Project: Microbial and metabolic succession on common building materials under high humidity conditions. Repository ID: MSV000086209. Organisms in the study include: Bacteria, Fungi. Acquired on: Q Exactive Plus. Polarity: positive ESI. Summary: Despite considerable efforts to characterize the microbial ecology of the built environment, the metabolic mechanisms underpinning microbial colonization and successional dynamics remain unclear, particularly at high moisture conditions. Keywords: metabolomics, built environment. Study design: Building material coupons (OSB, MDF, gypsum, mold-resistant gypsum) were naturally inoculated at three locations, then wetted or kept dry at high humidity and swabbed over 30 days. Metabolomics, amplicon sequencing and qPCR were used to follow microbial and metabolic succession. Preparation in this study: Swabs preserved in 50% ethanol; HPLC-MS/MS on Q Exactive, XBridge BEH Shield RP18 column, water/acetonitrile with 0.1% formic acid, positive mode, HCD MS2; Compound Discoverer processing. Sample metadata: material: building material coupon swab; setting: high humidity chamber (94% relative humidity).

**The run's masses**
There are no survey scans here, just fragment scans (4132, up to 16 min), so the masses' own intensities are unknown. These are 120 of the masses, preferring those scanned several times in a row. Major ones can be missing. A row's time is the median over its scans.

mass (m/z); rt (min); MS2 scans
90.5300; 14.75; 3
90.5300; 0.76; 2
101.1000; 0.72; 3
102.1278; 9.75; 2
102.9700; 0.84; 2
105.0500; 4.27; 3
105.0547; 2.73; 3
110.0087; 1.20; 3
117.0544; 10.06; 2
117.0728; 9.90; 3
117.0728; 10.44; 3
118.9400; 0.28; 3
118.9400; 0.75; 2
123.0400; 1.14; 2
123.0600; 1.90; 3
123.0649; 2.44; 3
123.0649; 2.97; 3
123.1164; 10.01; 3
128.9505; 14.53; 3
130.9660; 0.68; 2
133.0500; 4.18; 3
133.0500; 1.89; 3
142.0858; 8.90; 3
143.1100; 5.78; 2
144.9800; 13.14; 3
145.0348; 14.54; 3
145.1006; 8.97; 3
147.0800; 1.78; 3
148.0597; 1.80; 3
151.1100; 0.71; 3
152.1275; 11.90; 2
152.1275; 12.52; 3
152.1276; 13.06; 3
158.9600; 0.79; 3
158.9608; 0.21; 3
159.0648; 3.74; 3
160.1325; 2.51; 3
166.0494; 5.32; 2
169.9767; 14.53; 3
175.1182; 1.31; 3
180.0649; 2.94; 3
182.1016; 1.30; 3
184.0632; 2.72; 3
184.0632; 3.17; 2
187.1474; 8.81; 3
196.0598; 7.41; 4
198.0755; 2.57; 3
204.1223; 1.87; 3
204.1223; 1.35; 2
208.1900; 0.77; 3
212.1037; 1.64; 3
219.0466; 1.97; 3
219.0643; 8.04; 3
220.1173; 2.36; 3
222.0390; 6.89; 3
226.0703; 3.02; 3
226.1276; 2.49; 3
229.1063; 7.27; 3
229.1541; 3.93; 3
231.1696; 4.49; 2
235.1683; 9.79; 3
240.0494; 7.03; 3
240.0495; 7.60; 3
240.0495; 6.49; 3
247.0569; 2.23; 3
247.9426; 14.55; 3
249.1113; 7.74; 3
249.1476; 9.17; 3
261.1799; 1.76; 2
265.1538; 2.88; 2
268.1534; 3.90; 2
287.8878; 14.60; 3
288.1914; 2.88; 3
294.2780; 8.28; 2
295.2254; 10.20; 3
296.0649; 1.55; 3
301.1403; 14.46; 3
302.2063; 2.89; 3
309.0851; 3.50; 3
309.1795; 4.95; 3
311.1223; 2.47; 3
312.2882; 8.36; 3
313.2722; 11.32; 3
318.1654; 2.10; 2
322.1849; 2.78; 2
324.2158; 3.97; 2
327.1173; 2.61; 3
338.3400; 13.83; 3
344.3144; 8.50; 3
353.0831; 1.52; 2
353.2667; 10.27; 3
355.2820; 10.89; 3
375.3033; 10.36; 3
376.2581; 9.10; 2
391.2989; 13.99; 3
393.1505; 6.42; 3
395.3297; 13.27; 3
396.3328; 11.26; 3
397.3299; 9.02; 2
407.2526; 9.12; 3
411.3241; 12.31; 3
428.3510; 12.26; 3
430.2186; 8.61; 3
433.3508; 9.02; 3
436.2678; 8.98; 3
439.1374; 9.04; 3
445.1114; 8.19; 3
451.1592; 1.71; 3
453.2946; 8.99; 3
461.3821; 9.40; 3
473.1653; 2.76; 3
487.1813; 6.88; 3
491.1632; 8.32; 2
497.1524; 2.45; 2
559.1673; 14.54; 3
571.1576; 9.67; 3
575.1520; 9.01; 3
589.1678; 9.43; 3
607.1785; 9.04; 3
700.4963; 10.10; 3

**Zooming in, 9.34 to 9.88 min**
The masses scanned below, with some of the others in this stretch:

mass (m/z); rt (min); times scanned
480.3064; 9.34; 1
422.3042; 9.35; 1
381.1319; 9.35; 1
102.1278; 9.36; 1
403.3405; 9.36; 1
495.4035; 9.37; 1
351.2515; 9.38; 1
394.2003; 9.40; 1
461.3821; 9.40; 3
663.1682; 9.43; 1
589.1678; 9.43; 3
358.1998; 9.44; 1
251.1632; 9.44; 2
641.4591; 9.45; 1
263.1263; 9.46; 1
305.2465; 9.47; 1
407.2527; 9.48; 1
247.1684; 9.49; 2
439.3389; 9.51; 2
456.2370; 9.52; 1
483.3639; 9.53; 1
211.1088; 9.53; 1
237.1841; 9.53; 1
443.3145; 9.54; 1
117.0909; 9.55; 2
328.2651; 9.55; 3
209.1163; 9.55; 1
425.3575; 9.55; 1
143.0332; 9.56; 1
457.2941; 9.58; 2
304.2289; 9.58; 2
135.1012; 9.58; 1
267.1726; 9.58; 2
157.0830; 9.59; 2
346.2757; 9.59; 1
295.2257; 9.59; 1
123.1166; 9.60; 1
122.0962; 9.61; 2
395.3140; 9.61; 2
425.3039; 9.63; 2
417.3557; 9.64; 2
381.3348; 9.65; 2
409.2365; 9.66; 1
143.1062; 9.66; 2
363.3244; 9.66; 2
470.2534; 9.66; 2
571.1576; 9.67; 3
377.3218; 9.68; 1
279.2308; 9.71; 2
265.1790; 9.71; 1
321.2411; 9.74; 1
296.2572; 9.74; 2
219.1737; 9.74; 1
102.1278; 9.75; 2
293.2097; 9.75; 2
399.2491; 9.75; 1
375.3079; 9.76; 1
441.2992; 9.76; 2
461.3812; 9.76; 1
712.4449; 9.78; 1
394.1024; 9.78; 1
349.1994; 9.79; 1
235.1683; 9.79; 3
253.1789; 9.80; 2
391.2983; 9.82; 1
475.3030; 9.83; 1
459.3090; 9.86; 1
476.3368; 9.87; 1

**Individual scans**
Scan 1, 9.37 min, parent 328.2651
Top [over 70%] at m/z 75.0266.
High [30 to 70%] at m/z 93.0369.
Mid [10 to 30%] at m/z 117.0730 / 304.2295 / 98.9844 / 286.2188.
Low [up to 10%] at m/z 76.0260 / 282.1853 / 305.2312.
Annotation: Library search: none. Candidate ion formulas, none certain: C19H38NOS+ 0.43. Neutral losses: C3H6 to 286.2188.

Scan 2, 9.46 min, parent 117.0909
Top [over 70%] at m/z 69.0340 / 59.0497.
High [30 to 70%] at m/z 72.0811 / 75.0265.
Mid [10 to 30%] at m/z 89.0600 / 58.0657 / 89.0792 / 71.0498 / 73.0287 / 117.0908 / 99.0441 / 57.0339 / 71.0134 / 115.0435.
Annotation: Composition C6H13O2+; not identified further. (p = 0.97).
Annotated peaks: 57.0339 = C3H5O+ (C3H8O lost); 59.0497 = C3H7O+ (C3H6O lost); 69.0340 = C4H5O+; 71.0498 = C4H7O+ (C2H6O lost); 73.0287 = C3H5O2+ (C3H8 lost); 89.0600 = C4H9O2+ (C2H4 lost); 117.0908 = precursor

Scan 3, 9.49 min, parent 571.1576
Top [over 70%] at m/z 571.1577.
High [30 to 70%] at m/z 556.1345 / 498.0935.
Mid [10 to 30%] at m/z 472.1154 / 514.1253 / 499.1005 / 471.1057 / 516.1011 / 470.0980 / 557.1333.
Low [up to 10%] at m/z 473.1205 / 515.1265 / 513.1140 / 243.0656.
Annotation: Ion formula probably C32H27O10+. Another ion of the same compound would help confirm this. (p = 0.71).
Annotated peaks: 243.0656 = C14H11O4+; 470.0980 = C27H18O8+•; 471.1057 = C27H19O8+; 472.1154 = C27H20O8+•; 498.0935 = C28H18O9+•; 499.1005 = C28H19O9+ (C4H8O lost); 514.1253 = C29H22O9+•; 556.1345 = C31H24O10+•; 571.1577 = precursor

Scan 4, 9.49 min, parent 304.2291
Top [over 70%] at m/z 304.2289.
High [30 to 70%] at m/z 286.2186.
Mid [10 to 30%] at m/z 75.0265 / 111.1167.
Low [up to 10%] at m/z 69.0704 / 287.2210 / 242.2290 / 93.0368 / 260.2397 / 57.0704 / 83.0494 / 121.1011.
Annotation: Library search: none. Candidate ion formulas, none certain: C16H34NO2S+ 0.59. If right, neutral C16H33NO2S, [M+H]+. If C16H34NO2S+: assigned product ions: 286.2186 C16H32NOS+, 260.2397 C15H34NS+, 111.1167 C8H15+, 93.0368 C3H9OS+, 75.0265 C3H7S+, 69.0704 C5H9+. Neutral losses: H2O to 286.2186.

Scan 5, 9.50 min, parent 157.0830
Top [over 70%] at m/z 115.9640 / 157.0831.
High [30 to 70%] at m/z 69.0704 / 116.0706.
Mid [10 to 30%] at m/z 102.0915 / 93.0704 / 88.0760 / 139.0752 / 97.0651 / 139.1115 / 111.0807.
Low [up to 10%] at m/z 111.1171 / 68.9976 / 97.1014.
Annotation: Ion formula probably C6H14NaO3+. Another ion of the same compound would help confirm this. Some main peaks are unassigned, so the spectrum may be mixed.

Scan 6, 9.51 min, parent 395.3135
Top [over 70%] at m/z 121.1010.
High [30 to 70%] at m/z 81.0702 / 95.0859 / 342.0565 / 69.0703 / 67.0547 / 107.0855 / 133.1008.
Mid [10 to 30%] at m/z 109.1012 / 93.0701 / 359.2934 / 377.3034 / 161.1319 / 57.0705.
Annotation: Composition C24H43O4+; not identified further. (p = 1.00).
Annotated peaks: 57.0705 = C4H9+; 67.0547 = C5H7+; 69.0703 = C5H9+; 81.0702 = C6H9+; 93.0701 = C7H9+; 95.0859 = C7H11+; 107.0855 = C8H11+; 109.1012 = C8H13+; 121.1010 = C9H13+; 133.1008 = C10H13+; 161.1319 = C12H17+; 359.2934 = C24H39O2+ (2 H2O lost); 377.3034 = C24H41O3+ (H2O lost)

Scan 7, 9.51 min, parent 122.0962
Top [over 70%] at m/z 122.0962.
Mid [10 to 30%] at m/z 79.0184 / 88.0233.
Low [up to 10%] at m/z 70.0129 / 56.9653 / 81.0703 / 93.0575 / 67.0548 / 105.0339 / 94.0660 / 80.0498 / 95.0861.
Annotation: Composition C8H12N+; not identified further. This scan alone may not settle the call.

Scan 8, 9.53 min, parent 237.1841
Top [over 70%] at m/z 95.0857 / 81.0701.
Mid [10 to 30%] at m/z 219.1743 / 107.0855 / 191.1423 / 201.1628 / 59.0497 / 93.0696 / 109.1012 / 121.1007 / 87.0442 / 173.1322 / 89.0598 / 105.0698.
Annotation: Composition C15H25O2+; not identified further. (p = 1.00). Class: Prenol lipids.
Annotated peaks: 59.0497 = C3H7O+; 81.0701 = C6H9+; 87.0442 = C4H7O2+; 93.0696 = C7H9+; 95.0857 = C7H11+; 105.0698 = C8H9+; 107.0855 = C8H11+; 109.1012 = C8H13+; 121.1007 = C9H13+; 173.1322 = C13H17+; 191.1423 = C13H19O+ (C2H6O lost); 201.1628 = C15H21+ (2 H2O lost); 219.1743 = C15H23O+ (H2O lost)

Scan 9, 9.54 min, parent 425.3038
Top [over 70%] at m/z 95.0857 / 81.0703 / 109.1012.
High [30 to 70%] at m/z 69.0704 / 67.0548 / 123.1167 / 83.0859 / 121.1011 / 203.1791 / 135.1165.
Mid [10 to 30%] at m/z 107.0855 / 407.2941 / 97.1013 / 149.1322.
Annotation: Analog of Ergosterol peroxide (CC(C)C(C)C=CC(C)C1CCC2C1(C)CCC1C23C=CC2(CC(O)CCC12C)OO3); mass difference -4.0313, -H4. Ion C28H41O3+, neutral C28H40O3. The link is tentative.
Annotated peaks: 67.0548 = C5H7+; 69.0704 = C5H9+; 81.0703 = C6H9+; 83.0859 = C6H11+; 95.0857 = C7H11+; 97.1013 = C7H13+; 107.0855 = C8H11+; 109.1012 = C8H13+; 121.1011 = C9H13+; 123.1167 = C9H15+; 135.1165 = C10H15+; 149.1322 = C11H17+; 407.2941 = C28H39O2+ (H2O lost)

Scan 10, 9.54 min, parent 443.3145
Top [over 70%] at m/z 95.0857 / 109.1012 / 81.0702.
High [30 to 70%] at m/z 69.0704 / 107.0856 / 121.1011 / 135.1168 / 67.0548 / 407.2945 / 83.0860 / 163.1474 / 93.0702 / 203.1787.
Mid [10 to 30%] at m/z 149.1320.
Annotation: Level 3: related to the [M+H]+ ion of Ergosterol peroxide, CC(C)C(C)C=CC(C)C1CCC2C1(C)CCC1C23C=CC2(CC(O)CCC12C)OO3, with +O -H2 (+13.9793 Da). Formula C28H42O4, [M+H]+. Likely change: CH2 oxidized to a carbonyl. The scaffold is a hypothesis.
Annotated peaks: 67.0548 = C5H7+; 69.0704 = C5H9+; 81.0702 = C6H9+; 83.0860 = C6H11+; 93.0702 = C7H9+; 95.0857 = C7H11+; 107.0856 = C8H11+; 109.1012 = C8H13+; 121.1011 = C9H13+; 135.1168 = C10H15+; 149.1320 = C11H17+; 163.1474 = C12H19+; 407.2945 = C28H39O2+ (2 H2O lost)

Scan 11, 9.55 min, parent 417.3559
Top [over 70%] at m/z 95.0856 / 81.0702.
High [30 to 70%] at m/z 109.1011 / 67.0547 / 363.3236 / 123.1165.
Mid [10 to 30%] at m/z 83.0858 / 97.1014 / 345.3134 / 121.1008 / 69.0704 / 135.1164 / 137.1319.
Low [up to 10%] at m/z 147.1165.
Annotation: Ion C24H49O5+, likely [M+H]+ of C24H48O5; structure open. (p = 0.82).
Annotated peaks: 67.0547 = C5H7+; 69.0704 = C5H9+; 81.0702 = C6H9+; 83.0858 = C6H11+; 95.0856 = C7H11+; 97.1014 = C7H13+; 109.1011 = C8H13+; 121.1008 = C9H13+; 123.1165 = C9H15+; 135.1164 = C10H15+; 137.1319 = C10H17+; 147.1165 = C11H15+; 345.3134 = C24H41O+

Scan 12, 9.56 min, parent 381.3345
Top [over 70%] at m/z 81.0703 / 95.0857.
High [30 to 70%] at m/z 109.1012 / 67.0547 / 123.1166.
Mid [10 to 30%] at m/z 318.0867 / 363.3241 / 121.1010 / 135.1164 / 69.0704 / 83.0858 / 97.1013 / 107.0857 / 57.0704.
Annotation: Elutes with scan 11, and together they fit one molecule, C24H48O5, as [M+H]+ there and [M+H-2H2O]+ here. That would make the ion C24H45O3+.
Annotated peaks: 57.0704 = C4H9+; 67.0547 = C5H7+; 69.0704 = C5H9+; 81.0703 = C6H9+; 83.0858 = C6H11+; 95.0857 = C7H11+; 97.1013 = C7H13+; 107.0857 = C8H11+; 109.1012 = C8H13+; 121.1010 = C9H13+; 123.1166 = C9H15+; 135.1164 = C10H15+; 363.3241 = C24H43O2+ (H2O lost)

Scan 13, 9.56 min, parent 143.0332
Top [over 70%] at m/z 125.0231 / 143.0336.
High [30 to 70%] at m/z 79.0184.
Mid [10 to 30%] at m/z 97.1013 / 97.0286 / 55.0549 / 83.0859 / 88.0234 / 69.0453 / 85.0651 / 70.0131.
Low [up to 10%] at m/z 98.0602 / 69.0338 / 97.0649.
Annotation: Ion C6H7O4+, likely [M+H]+ of C6H6O4; structure open. (p = 0.97).
Annotated peaks: 55.0549 = C4H7+ (C2O4 lost); 69.0338 = C4H5O+ (C2H2O3 lost); 79.0184 = C5H3O+ (CH2O2 + H2O lost); 97.0286 = C5H5O2+ (CH2O2 lost); 125.0231 = C6H5O3+ (H2O lost); 143.0336 = precursor
Candidates for C6H6O4 [M+H]+, with the chance of each: 5-hydroxymethyl-2-furancarboxylic acid, O=C(O)c1ccc(CO)o1 0.35; something else 0.65

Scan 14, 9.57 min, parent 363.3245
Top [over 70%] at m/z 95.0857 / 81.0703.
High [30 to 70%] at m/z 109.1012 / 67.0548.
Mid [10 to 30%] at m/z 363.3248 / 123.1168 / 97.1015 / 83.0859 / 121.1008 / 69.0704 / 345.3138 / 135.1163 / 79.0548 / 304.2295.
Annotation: Composition C24H43O2+; not identified further. (p = 1.00). Class: Fatty Acyls.
Annotated peaks: 67.0548 = C5H7+; 69.0704 = C5H9+; 79.0548 = C6H7+; 81.0703 = C6H9+; 83.0859 = C6H11+; 95.0857 = C7H11+; 97.1015 = C7H13+; 109.1012 = C8H13+; 121.1008 = C9H13+; 123.1168 = C9H15+; 135.1163 = C10H15+; 345.3138 = C24H41O+ (H2O lost); 363.3248 = precursor

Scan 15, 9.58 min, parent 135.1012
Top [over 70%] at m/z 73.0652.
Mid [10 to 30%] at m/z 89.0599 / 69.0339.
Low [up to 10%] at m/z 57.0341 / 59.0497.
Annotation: [M+H]+ of C6H14O3, probably 2-(2-Ethoxyethoxy)ethanol, CCOCCOCCO. (p = 0.80). Class: Organooxygen compounds.
Annotated peaks: 57.0341 = C3H5O+; 69.0339 = C4H5O+; 73.0652 = C4H9O+ (piece *CCOCC); 89.0599 = C4H9O2+ (C2H6O lost)
Candidates for C6H14O3 [M+H]+, with the chance of each: 2-(2-Ethoxyethoxy)ethanol, CCOCCOCCO 0.80; something else 0.20

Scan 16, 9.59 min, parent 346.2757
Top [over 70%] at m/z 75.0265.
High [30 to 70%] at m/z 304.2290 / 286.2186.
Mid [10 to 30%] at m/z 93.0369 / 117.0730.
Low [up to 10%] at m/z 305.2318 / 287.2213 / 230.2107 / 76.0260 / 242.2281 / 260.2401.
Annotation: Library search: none. Candidate ion formulas, none certain: C19H40NO2S+ 0.22. Neutral losses: C3H6 to 304.2290.

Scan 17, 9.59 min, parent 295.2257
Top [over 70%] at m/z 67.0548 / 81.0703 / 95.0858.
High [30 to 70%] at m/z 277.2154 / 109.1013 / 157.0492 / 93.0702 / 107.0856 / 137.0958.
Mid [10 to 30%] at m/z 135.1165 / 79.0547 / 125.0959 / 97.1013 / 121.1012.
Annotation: Ion C18H31O3+, likely [M+H]+ of C18H30O3; structure open. (p = 0.72).
Annotated peaks: 67.0548 = C5H7+; 79.0547 = C6H7+; 81.0703 = C6H9+; 93.0702 = C7H9+; 95.0858 = C7H11+; 97.1013 = C7H13+; 107.0856 = C8H11+; 109.1013 = C8H13+; 121.1012 = C9H13+; 125.0959 = C8H13O+; 135.1165 = C10H15+; 137.0958 = C9H13O+; 277.2154 = C18H29O2+ (H2O lost)

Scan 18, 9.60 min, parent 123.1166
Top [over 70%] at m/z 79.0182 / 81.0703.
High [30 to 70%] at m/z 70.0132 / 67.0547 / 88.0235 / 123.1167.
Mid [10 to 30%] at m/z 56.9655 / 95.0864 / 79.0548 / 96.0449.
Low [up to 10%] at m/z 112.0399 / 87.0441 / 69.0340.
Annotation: Ion formula probably C9H15+.

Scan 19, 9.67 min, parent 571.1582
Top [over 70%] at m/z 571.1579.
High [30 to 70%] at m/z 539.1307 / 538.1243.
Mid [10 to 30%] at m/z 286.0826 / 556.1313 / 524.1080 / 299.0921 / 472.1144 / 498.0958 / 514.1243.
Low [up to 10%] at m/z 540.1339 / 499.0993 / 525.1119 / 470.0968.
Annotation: Composition C32H27O10+; not identified further. (p = 1.00). Class: Naphthopyrans.
Annotated peaks: 286.0826 = C16H14O5+•; 299.0921 = C17H15O5+; 472.1144 = C27H20O8+•; 498.0958 = C28H18O9+•; 514.1243 = C29H22O9+•; 524.1080 = C30H20O9+•; 538.1243 = C31H22O9+•; 539.1307 = C31H23O9+ (CH4O lost); 571.1579 = precursor

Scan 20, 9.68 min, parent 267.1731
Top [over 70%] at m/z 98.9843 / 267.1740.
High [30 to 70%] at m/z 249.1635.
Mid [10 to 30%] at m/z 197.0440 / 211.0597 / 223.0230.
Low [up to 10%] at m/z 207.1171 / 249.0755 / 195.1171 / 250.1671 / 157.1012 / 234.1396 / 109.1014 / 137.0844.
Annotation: Composition C19H23O+; not identified further. This scan alone may not settle the call. Some main peaks are unassigned, so the spectrum may be mixed.

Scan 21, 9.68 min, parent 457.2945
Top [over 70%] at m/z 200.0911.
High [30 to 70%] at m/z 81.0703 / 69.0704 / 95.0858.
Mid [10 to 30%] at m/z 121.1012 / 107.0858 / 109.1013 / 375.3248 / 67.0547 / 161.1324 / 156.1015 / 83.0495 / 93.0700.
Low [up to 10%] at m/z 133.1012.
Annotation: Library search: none. No confident formula. By mass alone: 161.1324 C12H17+, 133.1012 C10H13+, 121.1012 C9H13+, 109.1013 C8H13+, 107.0858 C8H11+, 95.0858 C7H11+, 93.0700 C7H9+, 83.0495 C5H7O+, 81.0703 C6H9+, 69.0704 C5H9+, 67.0547 C5H7+.

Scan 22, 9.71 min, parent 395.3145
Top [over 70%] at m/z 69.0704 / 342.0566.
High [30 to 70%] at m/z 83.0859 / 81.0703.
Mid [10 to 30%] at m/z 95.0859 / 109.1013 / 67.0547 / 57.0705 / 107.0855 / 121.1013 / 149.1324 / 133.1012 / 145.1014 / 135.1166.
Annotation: Ion C24H43O4+, likely [M+H]+ of C24H42O4; structure open. (p = 0.84).
Annotated peaks: 57.0705 = C4H9+; 67.0547 = C5H7+; 69.0704 = C5H9+; 81.0703 = C6H9+; 83.0859 = C6H11+; 95.0859 = C7H11+; 107.0855 = C8H11+; 109.1013 = C8H13+; 121.1013 = C9H13+; 133.1012 = C10H13+; 135.1166 = C10H15+; 145.1014 = C11H13+; 149.1324 = C11H17+

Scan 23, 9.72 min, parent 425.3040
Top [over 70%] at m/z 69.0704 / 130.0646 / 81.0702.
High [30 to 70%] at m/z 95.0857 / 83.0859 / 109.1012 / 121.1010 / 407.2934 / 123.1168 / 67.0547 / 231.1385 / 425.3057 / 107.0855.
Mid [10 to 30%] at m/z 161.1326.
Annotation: Composition C28H41O3+; not identified further. (p = 1.00).
Annotated peaks: 67.0547 = C5H7+; 69.0704 = C5H9+; 81.0702 = C6H9+; 83.0859 = C6H11+; 95.0857 = C7H11+; 107.0855 = C8H11+; 109.1012 = C8H13+; 121.1010 = C9H13+; 123.1168 = C9H15+; 161.1326 = C12H17+; 231.1385 = C15H19O2+; 407.2934 = C28H39O2+ (H2O lost); 425.3057 = precursor

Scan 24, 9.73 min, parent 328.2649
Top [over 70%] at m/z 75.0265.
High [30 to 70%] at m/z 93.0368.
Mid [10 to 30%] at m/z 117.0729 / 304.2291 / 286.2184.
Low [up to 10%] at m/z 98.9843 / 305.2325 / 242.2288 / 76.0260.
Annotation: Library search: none. Candidate ion formulas, none certain: C19H38NOS+ 0.30. Neutral losses: C3H6 to 286.2184.

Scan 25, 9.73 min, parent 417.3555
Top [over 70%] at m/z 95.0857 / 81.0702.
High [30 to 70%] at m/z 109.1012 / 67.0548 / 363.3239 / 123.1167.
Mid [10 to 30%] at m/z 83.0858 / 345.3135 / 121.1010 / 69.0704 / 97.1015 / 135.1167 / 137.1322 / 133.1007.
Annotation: Ion C24H49O5+, likely [M+H]+ of C24H48O5; structure open. (p = 0.82).
Annotated peaks: 67.0548 = C5H7+; 69.0704 = C5H9+; 81.0702 = C6H9+; 83.0858 = C6H11+; 95.0857 = C7H11+; 97.1015 = C7H13+; 109.1012 = C8H13+; 121.1010 = C9H13+; 123.1167 = C9H15+; 133.1007 = C10H13+; 135.1167 = C10H15+; 137.1322 = C10H17+; 345.3135 = C24H41O+; 363.3239 = C24H43O2+ (3 H2O lost)

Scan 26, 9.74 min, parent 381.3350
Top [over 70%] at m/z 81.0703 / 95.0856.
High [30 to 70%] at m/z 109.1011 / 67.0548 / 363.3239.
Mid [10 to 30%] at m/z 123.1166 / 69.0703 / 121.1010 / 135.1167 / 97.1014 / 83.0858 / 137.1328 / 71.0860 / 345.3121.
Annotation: Appears at about the same time as scan 11, and the two masses fit one molecule, C24H48O5, as [M+H]+ there and [M+H-2H2O]+ here. That would make the ion C24H45O3+.
Annotated peaks: 67.0548 = C5H7+; 69.0703 = C5H9+; 71.0860 = C5H11+; 81.0703 = C6H9+; 83.0858 = C6H11+; 95.0856 = C7H11+; 97.1014 = C7H13+; 109.1011 = C8H13+; 121.1010 = C9H13+; 123.1166 = C9H15+; 135.1167 = C10H15+; 137.1328 = C10H17+; 363.3239 = C24H43O2+ (H2O lost)

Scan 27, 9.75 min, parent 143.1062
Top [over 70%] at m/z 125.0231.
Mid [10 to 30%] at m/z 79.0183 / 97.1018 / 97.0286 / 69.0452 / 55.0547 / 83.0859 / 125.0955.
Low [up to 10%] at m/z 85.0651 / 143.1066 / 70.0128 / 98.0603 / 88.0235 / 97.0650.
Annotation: Ion C8H15O2+, likely [M+H]+ of C8H14O2; structure open.

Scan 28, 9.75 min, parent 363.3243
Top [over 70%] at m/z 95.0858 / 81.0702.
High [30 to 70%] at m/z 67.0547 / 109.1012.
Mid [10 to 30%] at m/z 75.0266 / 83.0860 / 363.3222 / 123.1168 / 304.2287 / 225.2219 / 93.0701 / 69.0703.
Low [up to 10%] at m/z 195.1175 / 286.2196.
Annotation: Composition C24H43O2+; not identified further. (p = 0.98).
Annotated peaks: 67.0547 = C5H7+; 69.0703 = C5H9+; 81.0702 = C6H9+; 83.0860 = C6H11+; 93.0701 = C7H9+; 95.0858 = C7H11+; 109.1012 = C8H13+; 123.1168 = C9H15+; 225.2219 = C15H29O+; 363.3222 = precursor

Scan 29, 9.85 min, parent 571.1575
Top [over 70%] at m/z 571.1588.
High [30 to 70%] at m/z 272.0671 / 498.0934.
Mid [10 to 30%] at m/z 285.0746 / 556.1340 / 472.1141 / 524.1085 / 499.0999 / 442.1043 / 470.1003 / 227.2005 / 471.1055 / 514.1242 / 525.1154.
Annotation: Ion C32H27O10+, likely [M+H]+ of C32H26O10; structure open. (p = 0.99). Class: Naphthopyrans.
Annotated peaks: 272.0671 = C15H12O5+•; 285.0746 = C16H13O5+; 442.1043 = C26H18O7+•; 470.1003 = C27H18O8+•; 471.1055 = C27H19O8+; 472.1141 = C27H20O8+•; 498.0934 = C28H18O9+•; 499.0999 = C28H19O9+ (C4H8O lost); 514.1242 = C29H22O9+•; 524.1085 = C30H20O9+•; 525.1154 = C30H21O9+ (C2H6O lost); 556.1340 = C31H24O10+•; 571.1588 = precursor
Candidates for C32H26O10 [M+H]+, with the chance of each: Aurasperone A, COc1cc(OC)c2c(O)c3c(=O)cc(C)oc3c(-c3c(OC)cc4cc5oc(C)cc(=O)c5c(O)c4c3OC)c2c1 0.10; Rubasperone C, COc1cc(OC)c2c(c1)c(-c1c(OC)cc(OC)c3c(O)c4c(=O)cc(C)oc4cc13)c(O)c1c(=O)cc(C)oc12 0.04; Nigerone, COc1cc(OC)c2c(O)c3c(=O)cc(C)oc3c(-c3c4cc(OC)cc(OC)c4c(O)c4c(=O)cc(C)oc34)c2c1 0.04; COc1cc(OC)c2c(O)c3c(=O)cc(C)oc3cc2c1-c1c(OC)cc(OC)c2c(O)c3c(=O)cc(C)oc3cc12 0.03; something else 0.79

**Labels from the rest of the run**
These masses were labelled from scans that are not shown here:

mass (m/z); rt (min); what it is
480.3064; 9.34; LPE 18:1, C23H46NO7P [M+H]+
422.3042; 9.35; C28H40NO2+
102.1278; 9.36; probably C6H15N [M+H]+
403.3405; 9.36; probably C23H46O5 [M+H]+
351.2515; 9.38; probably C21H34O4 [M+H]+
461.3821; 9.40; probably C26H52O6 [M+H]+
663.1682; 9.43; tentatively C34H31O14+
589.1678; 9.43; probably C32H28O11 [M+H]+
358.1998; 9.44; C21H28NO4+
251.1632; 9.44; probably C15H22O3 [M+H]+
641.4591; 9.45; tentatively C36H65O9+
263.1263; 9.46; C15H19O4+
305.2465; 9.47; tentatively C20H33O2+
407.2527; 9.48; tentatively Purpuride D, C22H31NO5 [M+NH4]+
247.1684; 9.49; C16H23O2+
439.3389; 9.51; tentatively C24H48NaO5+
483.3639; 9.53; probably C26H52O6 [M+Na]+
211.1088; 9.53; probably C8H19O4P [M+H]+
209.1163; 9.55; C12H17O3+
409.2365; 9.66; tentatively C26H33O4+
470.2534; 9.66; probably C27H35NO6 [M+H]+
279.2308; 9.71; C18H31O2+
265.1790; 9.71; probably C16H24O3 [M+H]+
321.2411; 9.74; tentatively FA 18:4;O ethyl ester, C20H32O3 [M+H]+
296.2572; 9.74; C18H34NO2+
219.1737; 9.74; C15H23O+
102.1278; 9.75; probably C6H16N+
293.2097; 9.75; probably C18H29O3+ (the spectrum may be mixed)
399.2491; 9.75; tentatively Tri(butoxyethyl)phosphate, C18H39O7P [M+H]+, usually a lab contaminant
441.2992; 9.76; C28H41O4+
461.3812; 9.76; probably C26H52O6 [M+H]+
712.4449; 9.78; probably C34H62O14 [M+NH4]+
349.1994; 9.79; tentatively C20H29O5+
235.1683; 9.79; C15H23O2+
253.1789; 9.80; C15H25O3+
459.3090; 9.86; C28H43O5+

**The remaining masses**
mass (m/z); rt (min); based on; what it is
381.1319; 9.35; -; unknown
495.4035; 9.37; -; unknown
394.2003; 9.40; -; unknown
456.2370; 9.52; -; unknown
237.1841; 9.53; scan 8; C15H25O2+
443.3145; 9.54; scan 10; probably C28H42O4 [M+H]+
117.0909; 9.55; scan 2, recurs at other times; C6H13O2+ (perhaps background, or a peak's tail)
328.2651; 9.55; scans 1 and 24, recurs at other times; unknown (perhaps background, or a peak's tail)
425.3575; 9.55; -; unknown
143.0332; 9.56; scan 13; probably C6H6O4 [M+H]+
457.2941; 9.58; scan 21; unknown
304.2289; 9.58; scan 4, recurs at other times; unknown (perhaps background, or a peak's tail)
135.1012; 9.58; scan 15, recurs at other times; likely 2-(2-Ethoxyethoxy)ethanol, C6H14O3 [M+H]+, usually a lab contaminant (perhaps background, or a peak's tail)
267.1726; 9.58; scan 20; probably C19H23O+ (the spectrum may be mixed)
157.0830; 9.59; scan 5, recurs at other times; tentatively C6H14NaO3+ (the spectrum may be mixed) (perhaps background, or a peak's tail)
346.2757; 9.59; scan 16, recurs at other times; unknown (perhaps background, or a peak's tail)
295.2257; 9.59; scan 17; probably C18H30O3 [M+H]+
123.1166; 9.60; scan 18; tentatively C9H15+
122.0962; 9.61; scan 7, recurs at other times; probably C8H12N+ (perhaps background, or a peak's tail)
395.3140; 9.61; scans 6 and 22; probably C24H42O4 [M+H]+
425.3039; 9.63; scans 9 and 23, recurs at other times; C28H41O3+ (perhaps background, or a peak's tail)
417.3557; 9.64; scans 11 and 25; probably C24H48O5 [M+H]+
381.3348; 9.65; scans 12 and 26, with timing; probably [M+H-2H2O]+ of the molecule that gives 417.3557 (C24H48O5)
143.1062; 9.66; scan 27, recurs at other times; probably C8H14O2 [M+H]+ (perhaps background, or a peak's tail)
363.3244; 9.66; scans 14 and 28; C24H43O2+
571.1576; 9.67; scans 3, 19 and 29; probably C32H26O10 [M+H]+
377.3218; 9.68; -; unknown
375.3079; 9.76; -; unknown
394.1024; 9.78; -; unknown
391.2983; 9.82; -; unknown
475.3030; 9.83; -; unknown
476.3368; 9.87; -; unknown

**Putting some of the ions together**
- At 9.64 min, 2 masses probably come from one molecule, C24H48O5: 417.3557 [M+H]+ and 381.3348 [M+H-2H2O]+.